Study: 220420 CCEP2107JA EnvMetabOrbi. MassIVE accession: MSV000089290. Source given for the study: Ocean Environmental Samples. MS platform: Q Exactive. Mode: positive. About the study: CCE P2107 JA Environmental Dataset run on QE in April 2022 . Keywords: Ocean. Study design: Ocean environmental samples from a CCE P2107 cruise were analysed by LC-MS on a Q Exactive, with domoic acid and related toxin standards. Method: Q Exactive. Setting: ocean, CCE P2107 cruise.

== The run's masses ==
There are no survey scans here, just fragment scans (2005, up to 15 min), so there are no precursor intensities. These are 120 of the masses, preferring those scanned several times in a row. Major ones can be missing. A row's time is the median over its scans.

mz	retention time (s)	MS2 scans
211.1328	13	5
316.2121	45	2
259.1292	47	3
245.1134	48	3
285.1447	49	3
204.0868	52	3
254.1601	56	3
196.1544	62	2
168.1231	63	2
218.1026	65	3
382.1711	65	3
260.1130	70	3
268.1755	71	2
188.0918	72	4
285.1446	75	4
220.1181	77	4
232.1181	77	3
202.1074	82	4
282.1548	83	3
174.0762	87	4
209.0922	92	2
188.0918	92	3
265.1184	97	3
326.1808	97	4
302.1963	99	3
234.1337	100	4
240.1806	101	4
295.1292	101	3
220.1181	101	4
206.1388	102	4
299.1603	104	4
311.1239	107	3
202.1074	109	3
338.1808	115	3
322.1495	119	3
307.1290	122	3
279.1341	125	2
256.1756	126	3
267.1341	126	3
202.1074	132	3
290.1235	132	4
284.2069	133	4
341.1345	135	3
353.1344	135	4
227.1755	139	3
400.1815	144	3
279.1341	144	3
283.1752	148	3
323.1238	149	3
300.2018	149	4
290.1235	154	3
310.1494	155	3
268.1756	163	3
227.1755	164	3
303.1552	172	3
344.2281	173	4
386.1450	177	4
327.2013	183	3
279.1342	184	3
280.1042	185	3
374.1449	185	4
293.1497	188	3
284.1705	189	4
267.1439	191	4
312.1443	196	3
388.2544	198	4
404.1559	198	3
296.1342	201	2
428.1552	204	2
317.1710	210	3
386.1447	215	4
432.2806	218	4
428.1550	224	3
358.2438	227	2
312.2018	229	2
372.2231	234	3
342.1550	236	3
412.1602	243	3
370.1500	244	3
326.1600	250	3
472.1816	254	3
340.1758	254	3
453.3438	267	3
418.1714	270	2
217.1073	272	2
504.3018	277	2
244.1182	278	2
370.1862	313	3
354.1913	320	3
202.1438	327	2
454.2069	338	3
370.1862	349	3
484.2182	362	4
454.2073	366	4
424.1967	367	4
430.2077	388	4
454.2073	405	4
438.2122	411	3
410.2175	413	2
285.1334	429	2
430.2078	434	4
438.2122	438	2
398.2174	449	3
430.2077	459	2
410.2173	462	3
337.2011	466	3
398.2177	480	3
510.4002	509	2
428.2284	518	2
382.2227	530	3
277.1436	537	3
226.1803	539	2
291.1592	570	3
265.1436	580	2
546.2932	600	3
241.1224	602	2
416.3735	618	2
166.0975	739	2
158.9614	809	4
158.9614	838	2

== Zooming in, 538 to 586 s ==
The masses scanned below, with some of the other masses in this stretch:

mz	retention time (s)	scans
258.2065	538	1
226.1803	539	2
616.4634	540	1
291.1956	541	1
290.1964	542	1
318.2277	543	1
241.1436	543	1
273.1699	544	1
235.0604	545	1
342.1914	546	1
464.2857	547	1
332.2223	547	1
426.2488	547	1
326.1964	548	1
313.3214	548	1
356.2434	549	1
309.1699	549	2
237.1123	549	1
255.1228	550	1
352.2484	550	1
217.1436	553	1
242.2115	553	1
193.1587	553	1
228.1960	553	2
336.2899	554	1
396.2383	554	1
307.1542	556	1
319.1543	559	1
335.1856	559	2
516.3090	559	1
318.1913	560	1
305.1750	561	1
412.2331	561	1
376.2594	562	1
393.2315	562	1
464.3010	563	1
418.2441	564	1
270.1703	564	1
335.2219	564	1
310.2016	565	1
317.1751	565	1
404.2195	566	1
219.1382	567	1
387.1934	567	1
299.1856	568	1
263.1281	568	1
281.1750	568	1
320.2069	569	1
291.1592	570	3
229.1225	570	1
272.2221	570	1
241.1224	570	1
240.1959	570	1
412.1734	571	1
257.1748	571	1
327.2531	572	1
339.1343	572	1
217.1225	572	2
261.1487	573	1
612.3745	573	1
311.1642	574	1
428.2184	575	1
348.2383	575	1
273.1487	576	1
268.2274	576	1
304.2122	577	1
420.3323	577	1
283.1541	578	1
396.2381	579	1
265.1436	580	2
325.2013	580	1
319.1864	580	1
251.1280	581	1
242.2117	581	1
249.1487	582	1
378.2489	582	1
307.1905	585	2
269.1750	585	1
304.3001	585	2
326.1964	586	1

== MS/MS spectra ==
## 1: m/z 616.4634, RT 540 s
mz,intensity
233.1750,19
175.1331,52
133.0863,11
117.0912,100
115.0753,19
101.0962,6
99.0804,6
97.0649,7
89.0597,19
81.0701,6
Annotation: [M+NH4]+ of C30H62O11; probably PPG (10), CC(O)COC(C)COC(C)COC(C)COC(C)COC(C)COC(C)COC(C)COC(C)COC(C)CO or a near isomer. (p = 0.85).
Ranked candidates for C30H62O11 [M+NH4]+: PPG (10), CC(O)COC(C)COC(C)COC(C)COC(C)COC(C)COC(C)COC(C)COC(C)COC(C)CO 0.45 | CC(O)COC(C)COC(C)COC(C)COC(C)COCC(C)OCC(C)OCC(C)OCC(C)OCC(C)O 0.05 | other 0.50
Annotated peaks: 233.1750 C12H25O4+ | 175.1331 C9H19O3+ | 133.0863 C6H13O3+ | 117.0912 C6H13O2+ | 115.0753 C6H11O2+ | 101.0962 C6H13O+ | 99.0804 C6H11O+ | 97.0649 C6H9O+ | 89.0597 C4H9O2+ | 81.0701 C6H9+

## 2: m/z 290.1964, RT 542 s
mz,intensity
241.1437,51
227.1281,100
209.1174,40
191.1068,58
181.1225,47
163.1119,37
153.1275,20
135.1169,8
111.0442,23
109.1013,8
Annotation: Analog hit: 4-Oxododecanedioic acid | O=C(O)CCCCCCCC(=O)CCC(=O)O | [M+NH4]+ | delta +28.0313 | +C2H4. Ion C14H28NO5+, neutral C14H24O5. Treat the relationship as a lead only.
Annotated peaks: 227.1281 C12H19O4+ | 209.1174 C12H17O3+ | 191.1068 C12H15O2+ | 181.1225 C11H17O2+ | 163.1119 C11H15O+ | 153.1275 C10H17O+ (C4H11NO4 lost) | 135.1169 C10H15+ | 111.0442 C6H7O2+ | 109.1013 C8H13+ (C6H15NO5 lost)

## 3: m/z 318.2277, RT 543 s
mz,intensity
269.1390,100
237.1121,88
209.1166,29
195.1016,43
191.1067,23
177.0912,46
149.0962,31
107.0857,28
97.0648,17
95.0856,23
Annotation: Fragments with one fitting formula: 107.0857 C8H11+, 97.0648 C6H9O+, 95.0856 C7H11+.

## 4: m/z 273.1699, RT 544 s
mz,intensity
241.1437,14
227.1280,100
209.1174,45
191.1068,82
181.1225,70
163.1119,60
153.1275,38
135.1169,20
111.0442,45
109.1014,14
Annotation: Comes out with scan 2, and together they fit one molecule, C14H24O5, as [M+NH4]+ there and [M+H]+ here. So this ion is probably C14H25O5+.
Annotated peaks: 241.1437 C13H21O4+ (CH4O lost) | 227.1280 C12H19O4+ (C2H6O lost) | 209.1174 C12H17O3+ | 191.1068 C12H15O2+ | 181.1225 C11H17O2+ (C3H8O3 lost) | 163.1119 C11H15O+ | 153.1275 C10H17O+ (C4H8O4 lost) | 135.1169 C10H15+ (C4H10O5 lost) | 111.0442 C6H7O2+ (C8H18O3 lost) | 109.1014 C8H13+ (C6H12O5 lost)

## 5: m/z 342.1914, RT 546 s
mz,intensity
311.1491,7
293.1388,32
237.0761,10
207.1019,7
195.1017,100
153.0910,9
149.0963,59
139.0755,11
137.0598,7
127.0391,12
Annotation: C17H28NO6+; most likely C17H24O6 as [M+NH4]+. No structure assigned. (p = 1.00).
Annotated peaks: 311.1491 C16H23O6+ (CH5N lost) | 293.1388 C16H21O5+ | 207.1019 C12H15O3+ (C5H13NO3 lost) | 195.1017 C11H15O3+ (C6H13NO3 lost) | 153.0910 C9H13O2+ (C8H15NO4 lost) | 149.0963 C10H13O+ (C7H15NO5 lost) | 139.0755 C8H11O2+ | 137.0598 C8H9O2+ | 127.0391 C6H7O3+

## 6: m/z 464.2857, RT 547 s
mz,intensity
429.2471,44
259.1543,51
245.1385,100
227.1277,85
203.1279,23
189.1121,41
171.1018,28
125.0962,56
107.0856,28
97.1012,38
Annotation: C22H42NO9+; most likely C22H38O9 as [M+NH4]+. No structure assigned. (p = 0.95).
Ranked candidates for C22H38O9 [M+NH4]+: COC(=O)CCCCCCCC(=O)OCC(O)COC(=O)CCCCCCCC(=O)O (in silico) 0.05 | COC(=O)CCCCCCCC(=O)OC(CO)COC(=O)CCCCCCCC(=O)O (in silico) 0.04 | COC(=O)CCCCCCCC(=O)OCC(CO)OC(=O)CCCCCCCC(=O)O (in silico) 0.04 | other 0.87
Annotated peaks: 259.1543 C13H23O5+ | 245.1385 C12H21O5+ | 227.1277 C12H19O4+ | 203.1279 C10H19O4+ | 189.1121 C9H17O4+ | 171.1018 C9H15O3+ | 125.0962 C8H13O+ | 107.0856 C8H11+ | 97.1012 C7H13+

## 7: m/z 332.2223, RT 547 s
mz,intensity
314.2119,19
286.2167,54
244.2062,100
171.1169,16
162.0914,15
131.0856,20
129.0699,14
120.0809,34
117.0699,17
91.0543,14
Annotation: Composition C20H30NO3+; not identified further. (p = 1.00).
Annotated peaks: 314.2119 C20H28NO2+ (H2O lost) | 286.2167 C19H28NO+ (CH2O2 lost) | 244.2062 C17H26N+ (C3H4O3 lost) | 171.1169 C13H15+ (C7H15NO3 lost) | 162.0914 C10H12NO+ (C10H18O2 lost) | 131.0856 C10H11+ | 129.0699 C10H9+ | 120.0809 C8H10N+ | 117.0699 C9H9+ | 91.0543 C7H7+

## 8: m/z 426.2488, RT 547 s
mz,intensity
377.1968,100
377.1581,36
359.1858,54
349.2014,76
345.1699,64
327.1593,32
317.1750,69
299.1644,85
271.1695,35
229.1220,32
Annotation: C22H36NO7+; most likely C22H32O7 as [M+NH4]+. No structure assigned. (p = 0.97).
Annotated peaks: 377.1968 C21H29O6+ | 359.1858 C21H27O5+ | 349.2014 C20H29O5+ (C2H7NO2 lost) | 345.1699 C20H25O5+ | 327.1593 C20H23O4+ | 317.1750 C19H25O4+ | 299.1644 C19H23O3+ | 229.1220 C15H17O2+

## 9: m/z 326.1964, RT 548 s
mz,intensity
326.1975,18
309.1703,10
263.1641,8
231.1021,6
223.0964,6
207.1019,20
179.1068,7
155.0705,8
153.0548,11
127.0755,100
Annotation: Composition C17H28NO5+; not identified further. (p = 0.99).
Annotated peaks: 326.1975 C17H28NO5+ precursor | 309.1703 C17H25O5+ (NH3 lost) | 263.1641 C16H23O3+ (CH5NO2 lost) | 231.1021 C14H15O3+ | 223.0964 C12H15O4+ (C5H13NO lost) | 207.1019 C12H15O3+ (C5H13NO2 lost) | 179.1068 C11H15O2+ (C6H13NO3 lost) | 155.0705 C8H11O3+ (C9H17NO2 lost) | 153.0548 C8H9O3+ (C9H19NO2 lost) | 127.0755 C7H11O2+ (C10H17NO3 lost)

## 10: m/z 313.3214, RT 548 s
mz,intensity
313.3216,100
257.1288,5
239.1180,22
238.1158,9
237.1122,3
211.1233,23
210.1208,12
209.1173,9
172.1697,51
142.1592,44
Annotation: C19H41N2O+; most likely C19H40N2O as [M+H]+. No structure assigned. (p = 0.94).
Ranked candidates for C19H40N2O [M+H]+: CCCCCCCCNCCC(=O)NCCCCCCCC (in silico) 0.13 | other 0.87
Annotated peaks: 313.3216 C19H41N2O+ precursor | 172.1697 C10H22NO+ (C9H19N lost) | 142.1592 C9H20N+ (C10H21NO lost)

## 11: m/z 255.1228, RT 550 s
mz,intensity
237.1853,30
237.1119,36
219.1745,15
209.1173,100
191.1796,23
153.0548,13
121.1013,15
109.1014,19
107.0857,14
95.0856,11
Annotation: C13H19O5+; most likely C13H18O5 as [M+H]+. No structure assigned. (p = 0.98).
Annotated peaks: 237.1119 C13H17O4+ (H2O lost) | 209.1173 C12H17O3+ (CH2O2 lost) | 153.0548 C8H9O3+ (C5H10O2 lost) | 121.1013 C9H13+ (C4H6O5 lost) | 109.1014 C8H13+ (C5H6O5 lost) | 107.0857 C8H11+ (C5H8O5 lost) | 95.0856 C7H11+ (C6H8O5 lost)

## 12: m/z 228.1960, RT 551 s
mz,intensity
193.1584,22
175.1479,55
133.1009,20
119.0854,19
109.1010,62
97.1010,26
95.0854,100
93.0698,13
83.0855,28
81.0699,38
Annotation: Composition C13H26NO2+; not identified further. (p = 1.00).
Annotated peaks: 193.1584 C13H21O+ (H2O + NH3 lost) | 175.1479 C13H19+ (2 H2O + NH3 lost) | 133.1009 C10H13+ | 119.0854 C9H11+ | 109.1010 C8H13+ (C5H13NO2 lost) | 97.1010 C7H13+ (C6H13NO2 lost) | 95.0854 C7H11+ (C6H15NO2 lost) | 93.0698 C7H9+ | 83.0855 C6H11+ (C7H15NO2 lost) | 81.0699 C6H9+ (C7H17NO2 lost)

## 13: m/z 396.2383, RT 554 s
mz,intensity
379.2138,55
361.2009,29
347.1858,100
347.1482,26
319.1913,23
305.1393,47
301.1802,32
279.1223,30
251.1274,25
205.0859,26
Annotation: C21H34NO6+; most likely C21H30O6 as [M+NH4]+. No structure assigned. (p = 0.99).
Annotated peaks: 361.2009 C21H29O5+ (H2O + NH3 lost) | 347.1858 C20H27O5+ | 319.1913 C19H27O4+ (C2H7NO2 lost) | 301.1802 C19H25O3+ | 279.1223 C15H19O5+ (C6H15NO lost) | 251.1274 C14H19O4+ (C7H15NO2 lost) | 205.0859 C12H13O3+ (C9H21NO3 lost)

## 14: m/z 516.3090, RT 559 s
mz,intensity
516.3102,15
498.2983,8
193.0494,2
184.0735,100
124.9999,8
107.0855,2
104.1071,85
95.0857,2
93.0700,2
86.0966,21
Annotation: LPC 18:4, C26H46NO7P, [M+H]+; lysophosphatidylcholine by its class-specific fragments.
Annotated peaks: 516.3102 C26H47NO7P+ precursor | 498.2983 C26H45NO6P+ (H2O lost) | 184.0735 C5H15NO4P+ | 124.9999 C2H6O4P+ | 104.1071 C5H14NO+ | 86.0966 C5H12N+

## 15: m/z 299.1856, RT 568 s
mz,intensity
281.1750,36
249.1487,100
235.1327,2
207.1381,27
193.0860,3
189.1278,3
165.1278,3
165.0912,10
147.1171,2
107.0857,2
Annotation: Composition C16H27O5+; not identified further. (p = 1.00).
Annotated peaks: 281.1750 C16H25O4+ (H2O lost) | 249.1487 C15H21O3+ | 207.1381 C13H19O2+ (C3H8O3 lost) | 165.0912 C10H13O2+ (C6H14O3 lost)

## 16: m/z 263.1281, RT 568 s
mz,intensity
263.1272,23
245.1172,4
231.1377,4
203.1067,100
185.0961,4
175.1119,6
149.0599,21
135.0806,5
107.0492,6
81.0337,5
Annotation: Composition C15H19O4+; not identified further. (p = 1.00).
Annotated peaks: 263.1272 C15H19O4+ precursor | 245.1172 C15H17O3+ (H2O lost) | 203.1067 C13H15O2+ (C2H4O2 lost) | 185.0961 C13H13O+ (C2H6O3 lost) | 175.1119 C12H15O+ (C3H4O3 lost) | 149.0599 C9H9O2+ (C6H10O2 lost) | 135.0806 C9H11O+ (C6H8O3 lost) | 107.0492 C7H7O+ (C8H12O3 lost) | 81.0337 C5H5O+ (C10H14O3 lost)

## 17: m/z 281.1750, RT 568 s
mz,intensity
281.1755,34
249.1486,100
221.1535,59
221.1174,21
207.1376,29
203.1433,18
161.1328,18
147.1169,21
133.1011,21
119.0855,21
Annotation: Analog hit: Methyl jasmonate | CCC=CCC1C(=O)CCC1CC(=O)OC | [M+H]+ | delta +56.0262 | +C3H4O. Ion C16H25O4+, neutral C16H24O4. The formula is firmer than the structure.
Annotated peaks: 281.1755 C16H25O4+ precursor | 249.1486 C15H21O3+ (CH4O lost) | 221.1535 C14H21O2+ (C2H4O2 lost) | 221.1174 C13H17O3+ (C3H8O lost) | 207.1376 C13H19O2+ (C3H6O2 lost) | 203.1433 C14H19O+ (C2H6O3 lost) | 161.1328 C12H17+ (C4H8O4 lost) | 147.1169 C11H15+ (C5H10O4 lost) | 133.1011 C10H13+ (C6H12O4 lost) | 119.0855 C9H11+ (C7H14O4 lost)

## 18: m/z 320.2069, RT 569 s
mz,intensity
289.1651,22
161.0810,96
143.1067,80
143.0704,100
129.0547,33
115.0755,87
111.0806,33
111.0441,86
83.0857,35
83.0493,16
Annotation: C15H30NO6+; most likely C15H26O6 as [M+NH4]+. No structure assigned. (p = 0.98).
Annotated peaks: 289.1651 C14H25O6+ (CH5N lost) | 161.0810 C7H13O4+ (C8H17NO2 lost) | 143.1067 C8H15O2+ (C7H15NO4 lost) | 143.0704 C7H11O3+ (C8H19NO3 lost) | 129.0547 C6H9O3+ (C9H21NO3 lost) | 115.0755 C6H11O2+ | 111.0806 C7H11O+ | 111.0441 C6H7O2+ | 83.0857 C6H11+ | 83.0493 C5H7O+

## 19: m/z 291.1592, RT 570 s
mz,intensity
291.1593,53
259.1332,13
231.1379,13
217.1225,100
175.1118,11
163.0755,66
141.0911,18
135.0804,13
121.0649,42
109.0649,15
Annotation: Composition C17H23O4+; not identified further. (p = 1.00).
Annotated peaks: 291.1593 C17H23O4+ precursor | 259.1332 C16H19O3+ (CH4O lost) | 231.1379 C15H19O2+ (C2H4O2 lost) | 217.1225 C14H17O2+ (C3H6O2 lost) | 175.1118 C12H15O+ (C5H8O3 lost) | 163.0755 C10H11O2+ (C7H12O2 lost) | 141.0911 C8H13O2+ (C9H10O2 lost) | 135.0804 C9H11O+ (C8H12O3 lost) | 121.0649 C8H9O+ (C9H14O3 lost) | 109.0649 C7H9O+ (C10H14O3 lost)

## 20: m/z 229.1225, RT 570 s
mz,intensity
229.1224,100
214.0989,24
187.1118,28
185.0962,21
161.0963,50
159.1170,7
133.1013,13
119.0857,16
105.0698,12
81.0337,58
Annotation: Composition C15H17O2+; not identified further. (p = 1.00).
Annotated peaks: 229.1224 C15H17O2+ precursor | 214.0989 C14H14O2+• | 187.1118 C13H15O+ (C2H2O lost) | 185.0962 C13H13O+ (C2H4O lost) | 161.0963 C11H13O+ (C4H4O lost) | 159.1170 C12H15+ (C3H2O2 lost) | 133.1013 C10H13+ (C5H4O2 lost) | 119.0857 C9H11+ (C6H6O2 lost) | 105.0698 C8H9+ (C7H8O2 lost) | 81.0337 C5H5O+ (C10H12O lost)

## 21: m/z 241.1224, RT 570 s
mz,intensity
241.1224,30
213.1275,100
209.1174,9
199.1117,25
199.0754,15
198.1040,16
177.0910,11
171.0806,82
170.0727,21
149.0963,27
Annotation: Composition C16H17O2+; not identified further. (p = 1.00).
Annotated peaks: 241.1224 C16H17O2+ precursor | 213.1275 C15H17O+ (CO lost) | 199.1117 C14H15O+ (C2H2O lost) | 199.0754 C13H11O2+ (C3H6 lost) | 198.1040 C14H14O+• | 177.0910 C11H13O2+ (C5H4 lost) | 171.0806 C12H11O+ (C4H6O lost) | 170.0727 C12H10O+• | 149.0963 C10H13O+ (C6H4O lost)

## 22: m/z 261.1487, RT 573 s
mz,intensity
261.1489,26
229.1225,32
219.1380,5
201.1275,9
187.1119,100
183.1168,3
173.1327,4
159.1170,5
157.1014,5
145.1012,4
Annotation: Composition C16H21O3+; not identified further. (p = 1.00).
Annotated peaks: 261.1489 C16H21O3+ precursor | 229.1225 C15H17O2+ (CH4O lost) | 219.1380 C14H19O2+ (C2H2O lost) | 201.1275 C14H17O+ (C2H4O2 lost) | 187.1119 C13H15O+ (C3H6O2 lost) | 159.1170 C12H15+ (C4H6O3 lost) | 157.1014 C12H13+ (C4H8O3 lost) | 145.1012 C11H13+ (C5H8O3 lost)

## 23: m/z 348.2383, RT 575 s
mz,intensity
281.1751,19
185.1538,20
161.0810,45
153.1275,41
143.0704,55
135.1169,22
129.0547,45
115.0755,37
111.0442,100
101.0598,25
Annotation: C17H34NO6+; most likely C17H30O6 as [M+NH4]+. No structure assigned. (p = 1.00).
Annotated peaks: 281.1751 C16H25O4+ | 185.1538 C11H21O2+ (C6H13NO4 lost) | 161.0810 C7H13O4+ (C10H21NO2 lost) | 153.1275 C10H17O+ (C7H17NO5 lost) | 143.0704 C7H11O3+ | 135.1169 C10H15+ | 129.0547 C6H9O3+ | 115.0755 C6H11O2+ | 111.0442 C6H7O2+ | 101.0598 C5H9O2+

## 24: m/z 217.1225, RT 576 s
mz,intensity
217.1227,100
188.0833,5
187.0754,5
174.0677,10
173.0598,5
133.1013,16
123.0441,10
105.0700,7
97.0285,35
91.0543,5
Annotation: Composition C14H17O2+; not identified further. (p = 1.00).
Annotated peaks: 217.1227 C14H17O2+ precursor | 188.0833 C12H12O2+• | 187.0754 C12H11O2+ (C2H6 lost) | 174.0677 C11H10O2+• | 173.0598 C11H9O2+ (C3H8 lost) | 133.1013 C10H13+ (C4H4O2 lost) | 123.0441 C7H7O2+ (C7H10 lost) | 105.0700 C8H9+ (C6H8O2 lost) | 97.0285 C5H5O2+ (C9H12 lost) | 91.0543 C7H7+ (C7H10O2 lost)

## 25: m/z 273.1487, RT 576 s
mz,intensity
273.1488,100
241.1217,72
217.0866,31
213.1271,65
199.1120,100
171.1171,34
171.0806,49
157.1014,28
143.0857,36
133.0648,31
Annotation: Composition C17H21O3+; not identified further. (p = 0.99).
Annotated peaks: 273.1488 C17H21O3+ precursor | 241.1217 C16H17O2+ (CH4O lost) | 217.0866 C13H13O3+ (C4H8 lost) | 213.1271 C15H17O+ (C2H4O2 lost) | 199.1120 C14H15O+ (C3H6O2 lost) | 171.1171 C13H15+ (C4H6O3 lost) | 171.0806 C12H11O+ (C5H10O2 lost) | 157.1014 C12H13+ (C5H8O3 lost) | 143.0857 C11H11+ (C6H10O3 lost) | 133.0648 C9H9O+ (C8H12O2 lost)

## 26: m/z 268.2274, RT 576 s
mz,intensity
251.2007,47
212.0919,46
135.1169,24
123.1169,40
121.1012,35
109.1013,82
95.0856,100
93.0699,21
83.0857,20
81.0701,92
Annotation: Composition C16H30NO2+; not identified further. (p = 0.97).
Annotated peaks: 251.2007 C16H27O2+ (NH3 lost) | 135.1169 C10H15+ (C6H15NO2 lost) | 123.1169 C9H15+ (C7H15NO2 lost) | 121.1012 C9H13+ (C7H17NO2 lost) | 109.1013 C8H13+ (C8H17NO2 lost) | 95.0856 C7H11+ (C9H19NO2 lost) | 93.0699 C7H9+ (C9H21NO2 lost) | 83.0857 C6H11+ (C10H19NO2 lost) | 81.0701 C6H9+ (C10H21NO2 lost)

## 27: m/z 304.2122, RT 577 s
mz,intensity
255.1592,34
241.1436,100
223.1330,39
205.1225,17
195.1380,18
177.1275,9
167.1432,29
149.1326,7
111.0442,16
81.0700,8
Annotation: Composition C15H30NO5+; not identified further. (p = 1.00).
Annotated peaks: 255.1592 C14H23O4+ | 241.1436 C13H21O4+ | 223.1330 C13H19O3+ | 205.1225 C13H17O2+ | 195.1380 C12H19O2+ | 177.1275 C12H17O+ | 167.1432 C11H19O+ (C4H11NO4 lost) | 149.1326 C11H17+ | 111.0442 C6H7O2+ | 81.0700 C6H9+

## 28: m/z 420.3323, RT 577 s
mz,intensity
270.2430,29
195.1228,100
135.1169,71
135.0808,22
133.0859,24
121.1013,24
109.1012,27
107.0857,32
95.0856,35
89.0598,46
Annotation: Composition C22H46NO6+; not identified further. (p = 1.00).
Annotated peaks: 270.2430 C16H32NO2+ (C6H14O4 lost) | 195.1228 C8H19O5+ | 135.1169 C10H15+ | 135.0808 C9H11O+ | 121.1013 C9H13+ | 109.1012 C8H13+ | 107.0857 C8H11+ | 95.0856 C7H11+

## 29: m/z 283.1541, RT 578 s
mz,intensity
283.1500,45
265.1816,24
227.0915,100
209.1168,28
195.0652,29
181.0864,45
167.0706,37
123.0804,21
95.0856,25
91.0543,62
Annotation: C15H23O5+; most likely C15H22O5 as [M+H]+. No structure assigned. (p = 0.85).
Ranked candidates for C15H22O5 [M+H]+: artemisinin, CC1CCC2C(C)C(=O)OC3OC4(C)CCC1C32OO4 0.12 | COC(=O)CC(C(=O)OC(C)(C)C)=C(C)C=CC(C)=O 0.03 | COC(=O)C1(CC=CC(=O)OC(C)(C)C)CCCC1=O 0.03 | other 0.82
Annotated peaks: 227.0915 C11H15O5+ (C4H8 lost) | 209.1168 C12H17O3+ (C3H6O2 lost) | 195.0652 C10H11O4+ (C5H12O lost) | 181.0864 C10H13O3+ (C5H10O2 lost) | 167.0706 C9H11O3+ (C6H12O2 lost) | 123.0804 C8H11O+ (C7H12O4 lost) | 95.0856 C7H11+ (C8H12O5 lost) | 91.0543 C7H7+ (C8H16O5 lost)

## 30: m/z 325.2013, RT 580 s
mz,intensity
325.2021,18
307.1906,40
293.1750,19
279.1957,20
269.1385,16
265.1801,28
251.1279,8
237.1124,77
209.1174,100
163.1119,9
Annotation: Composition C18H29O5+; not identified further. (p = 0.97).
Annotated peaks: 325.2021 C18H29O5+ precursor | 307.1906 C18H27O4+ (H2O lost) | 293.1750 C17H25O4+ (CH4O lost) | 279.1957 C17H27O3+ (CH2O2 lost) | 269.1385 C14H21O5+ (C4H8 lost) | 265.1801 C16H25O3+ (C2H4O2 lost) | 251.1279 C14H19O4+ (C4H10O lost) | 237.1124 C13H17O4+ (C5H12O lost) | 209.1174 C12H17O3+ (C6H12O2 lost) | 163.1119 C11H15O+ (C7H14O4 lost)

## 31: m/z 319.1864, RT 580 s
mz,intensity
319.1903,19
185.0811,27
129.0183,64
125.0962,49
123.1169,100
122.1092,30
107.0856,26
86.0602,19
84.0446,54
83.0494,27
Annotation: Fragments with one fitting formula: 129.0183 C5H5O4+, 125.0962 C8H13O+, 123.1169 C9H15+, 107.0856 C8H11+, 86.0602 C4H8NO+, 84.0446 C4H6NO+, 83.0494 C5H7O+.

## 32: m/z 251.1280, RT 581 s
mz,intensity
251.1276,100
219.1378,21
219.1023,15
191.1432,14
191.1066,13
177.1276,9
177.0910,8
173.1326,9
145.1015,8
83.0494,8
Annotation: Composition C14H19O4+; not identified further. (p = 1.00).
Annotated peaks: 251.1276 C14H19O4+ precursor | 219.1023 C13H15O3+ (CH4O lost) | 191.1066 C12H15O2+ (C2H4O2 lost) | 177.1276 C12H17O+ (C2H2O3 lost) | 177.0910 C11H13O2+ (C3H6O2 lost) | 173.1326 C13H17+ (CH2O4 lost) | 145.1015 C11H13+ (C3H6O4 lost) | 83.0494 C5H7O+ (C9H12O3 lost)

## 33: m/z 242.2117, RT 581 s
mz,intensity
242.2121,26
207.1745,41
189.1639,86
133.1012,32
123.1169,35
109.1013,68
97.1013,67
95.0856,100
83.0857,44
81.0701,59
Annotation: Composition C14H28NO2+; not identified further. (p = 1.00).
Annotated peaks: 242.2121 C14H28NO2+ precursor | 207.1745 C14H23O+ (H2O + NH3 lost) | 189.1639 C14H21+ (2 H2O + NH3 lost) | 133.1012 C10H13+ | 123.1169 C9H15+ (C5H13NO2 lost) | 109.1013 C8H13+ (C6H15NO2 lost) | 97.1013 C7H13+ (C7H15NO2 lost) | 95.0856 C7H11+ (C7H17NO2 lost) | 83.0857 C6H11+ (C8H17NO2 lost) | 81.0701 C6H9+ (C8H19NO2 lost)

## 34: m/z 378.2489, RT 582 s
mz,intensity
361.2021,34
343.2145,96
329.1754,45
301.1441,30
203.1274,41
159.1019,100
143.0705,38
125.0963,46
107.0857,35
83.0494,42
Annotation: Ion formula probably C18H36NO7+. (p = 0.57).
Annotated peaks: 203.1274 C10H19O4+ (C8H17NO3 lost) | 159.1019 C8H15O3+ | 143.0705 C7H11O3+ | 125.0963 C8H13O+ | 107.0857 C8H11+ | 83.0494 C5H7O+

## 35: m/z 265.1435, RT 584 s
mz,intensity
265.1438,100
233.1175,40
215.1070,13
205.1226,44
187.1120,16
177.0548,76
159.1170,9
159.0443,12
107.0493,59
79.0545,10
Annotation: Composition C15H21O4+; not identified further. (p = 1.00).
Annotated peaks: 265.1438 C15H21O4+ precursor | 233.1175 C14H17O3+ (CH4O lost) | 215.1070 C14H15O2+ | 205.1226 C13H17O2+ (C2H4O2 lost) | 187.1120 C13H15O+ (C2H6O3 lost) | 177.0548 C10H9O3+ (C5H12O lost) | 159.1170 C12H15+ (C3H6O4 lost) | 107.0493 C7H7O+ (C8H14O3 lost) | 79.0545 C6H7+ (C9H14O4 lost)

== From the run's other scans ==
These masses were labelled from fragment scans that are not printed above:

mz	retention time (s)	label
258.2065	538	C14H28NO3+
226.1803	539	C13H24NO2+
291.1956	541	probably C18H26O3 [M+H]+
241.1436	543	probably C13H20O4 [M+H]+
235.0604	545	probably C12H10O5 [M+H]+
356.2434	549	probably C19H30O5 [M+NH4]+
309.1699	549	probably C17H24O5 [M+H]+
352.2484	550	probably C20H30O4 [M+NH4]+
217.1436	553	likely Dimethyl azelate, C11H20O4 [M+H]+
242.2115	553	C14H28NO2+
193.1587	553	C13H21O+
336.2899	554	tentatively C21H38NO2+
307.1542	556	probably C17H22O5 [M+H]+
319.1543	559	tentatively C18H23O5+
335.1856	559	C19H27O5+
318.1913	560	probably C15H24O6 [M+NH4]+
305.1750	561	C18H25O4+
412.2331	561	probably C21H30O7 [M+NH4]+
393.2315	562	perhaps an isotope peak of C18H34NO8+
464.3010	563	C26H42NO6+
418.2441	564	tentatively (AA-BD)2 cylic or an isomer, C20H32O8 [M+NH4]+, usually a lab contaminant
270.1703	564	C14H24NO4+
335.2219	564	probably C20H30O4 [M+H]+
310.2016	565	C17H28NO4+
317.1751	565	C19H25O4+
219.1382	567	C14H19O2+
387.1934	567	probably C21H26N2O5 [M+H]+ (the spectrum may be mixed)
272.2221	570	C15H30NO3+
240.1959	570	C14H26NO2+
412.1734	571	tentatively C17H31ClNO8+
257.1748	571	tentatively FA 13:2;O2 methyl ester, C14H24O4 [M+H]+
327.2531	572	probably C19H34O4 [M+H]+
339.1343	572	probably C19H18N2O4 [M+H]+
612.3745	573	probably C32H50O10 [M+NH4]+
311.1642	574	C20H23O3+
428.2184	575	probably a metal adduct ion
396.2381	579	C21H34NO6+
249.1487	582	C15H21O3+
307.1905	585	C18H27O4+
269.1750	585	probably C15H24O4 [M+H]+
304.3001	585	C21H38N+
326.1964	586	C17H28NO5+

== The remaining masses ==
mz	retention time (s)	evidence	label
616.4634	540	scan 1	likely PPG (10) or an isomer, C30H62O11 [M+NH4]+, usually a lab contaminant
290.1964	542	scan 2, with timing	probably [M+NH4]+ of the molecule that gives 273.1699 (C14H24O5)
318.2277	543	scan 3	unlabelled
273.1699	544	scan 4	probably C14H24O5 [M+H]+
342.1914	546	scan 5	probably C17H24O6 [M+NH4]+
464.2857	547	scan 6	probably C22H38O9 [M+NH4]+
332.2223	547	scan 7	C20H30NO3+
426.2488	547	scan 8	probably C22H32O7 [M+NH4]+
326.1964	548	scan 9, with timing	probably [M+NH4]+ of the molecule that gives 309.1699 (C17H24O5)
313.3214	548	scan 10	probably C19H40N2O [M+H]+
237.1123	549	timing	probably [M+H-H2O]+ of the molecule that gives 255.1228 (C13H18O5)
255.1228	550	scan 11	probably C13H18O5 [M+H]+
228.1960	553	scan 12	C13H26NO2+
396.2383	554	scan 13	probably C21H30O6 [M+NH4]+
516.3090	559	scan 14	LPC 18:4, C26H46NO7P [M+H]+
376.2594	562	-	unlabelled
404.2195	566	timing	probably [M+NH4]+ of the molecule that gives 387.1934 (C21H26N2O5)
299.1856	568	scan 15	C16H27O5+
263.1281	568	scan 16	C15H19O4+
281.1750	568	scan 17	probably C16H24O4 [M+H]+
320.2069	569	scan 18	probably C15H26O6 [M+NH4]+
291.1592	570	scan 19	C17H23O4+
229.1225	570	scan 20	C15H17O2+
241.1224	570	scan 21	C16H17O2+
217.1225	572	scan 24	C14H17O2+
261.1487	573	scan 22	C16H21O3+
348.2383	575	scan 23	probably C17H30O6 [M+NH4]+
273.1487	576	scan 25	C17H21O3+
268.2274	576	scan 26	C16H30NO2+
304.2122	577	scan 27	C15H30NO5+
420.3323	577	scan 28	C22H46NO6+
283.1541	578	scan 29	probably C15H22O5 [M+H]+
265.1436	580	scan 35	C15H21O4+
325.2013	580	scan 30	C18H29O5+
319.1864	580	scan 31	unlabelled
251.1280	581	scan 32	C14H19O4+
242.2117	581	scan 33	C14H28NO2+
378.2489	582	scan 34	tentatively C18H36NO7+

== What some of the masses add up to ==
- At 544 s, 2 masses probably come from one molecule, C14H24O5: 273.1699 [M+H]+ and 290.1964 [M+NH4]+.
- At 549 s, 2 masses probably come from one molecule, C17H24O5: 309.1699 [M+H]+ and 326.1964 [M+NH4]+.
- At 550 s, 2 masses probably come from one molecule, C13H18O5: 255.1228 [M+H]+ and 237.1123 [M+H-H2O]+.
- At 567 s, 2 masses probably come from one molecule, C21H26N2O5: 387.1934 [M+H]+ and 404.2195 [M+NH4]+.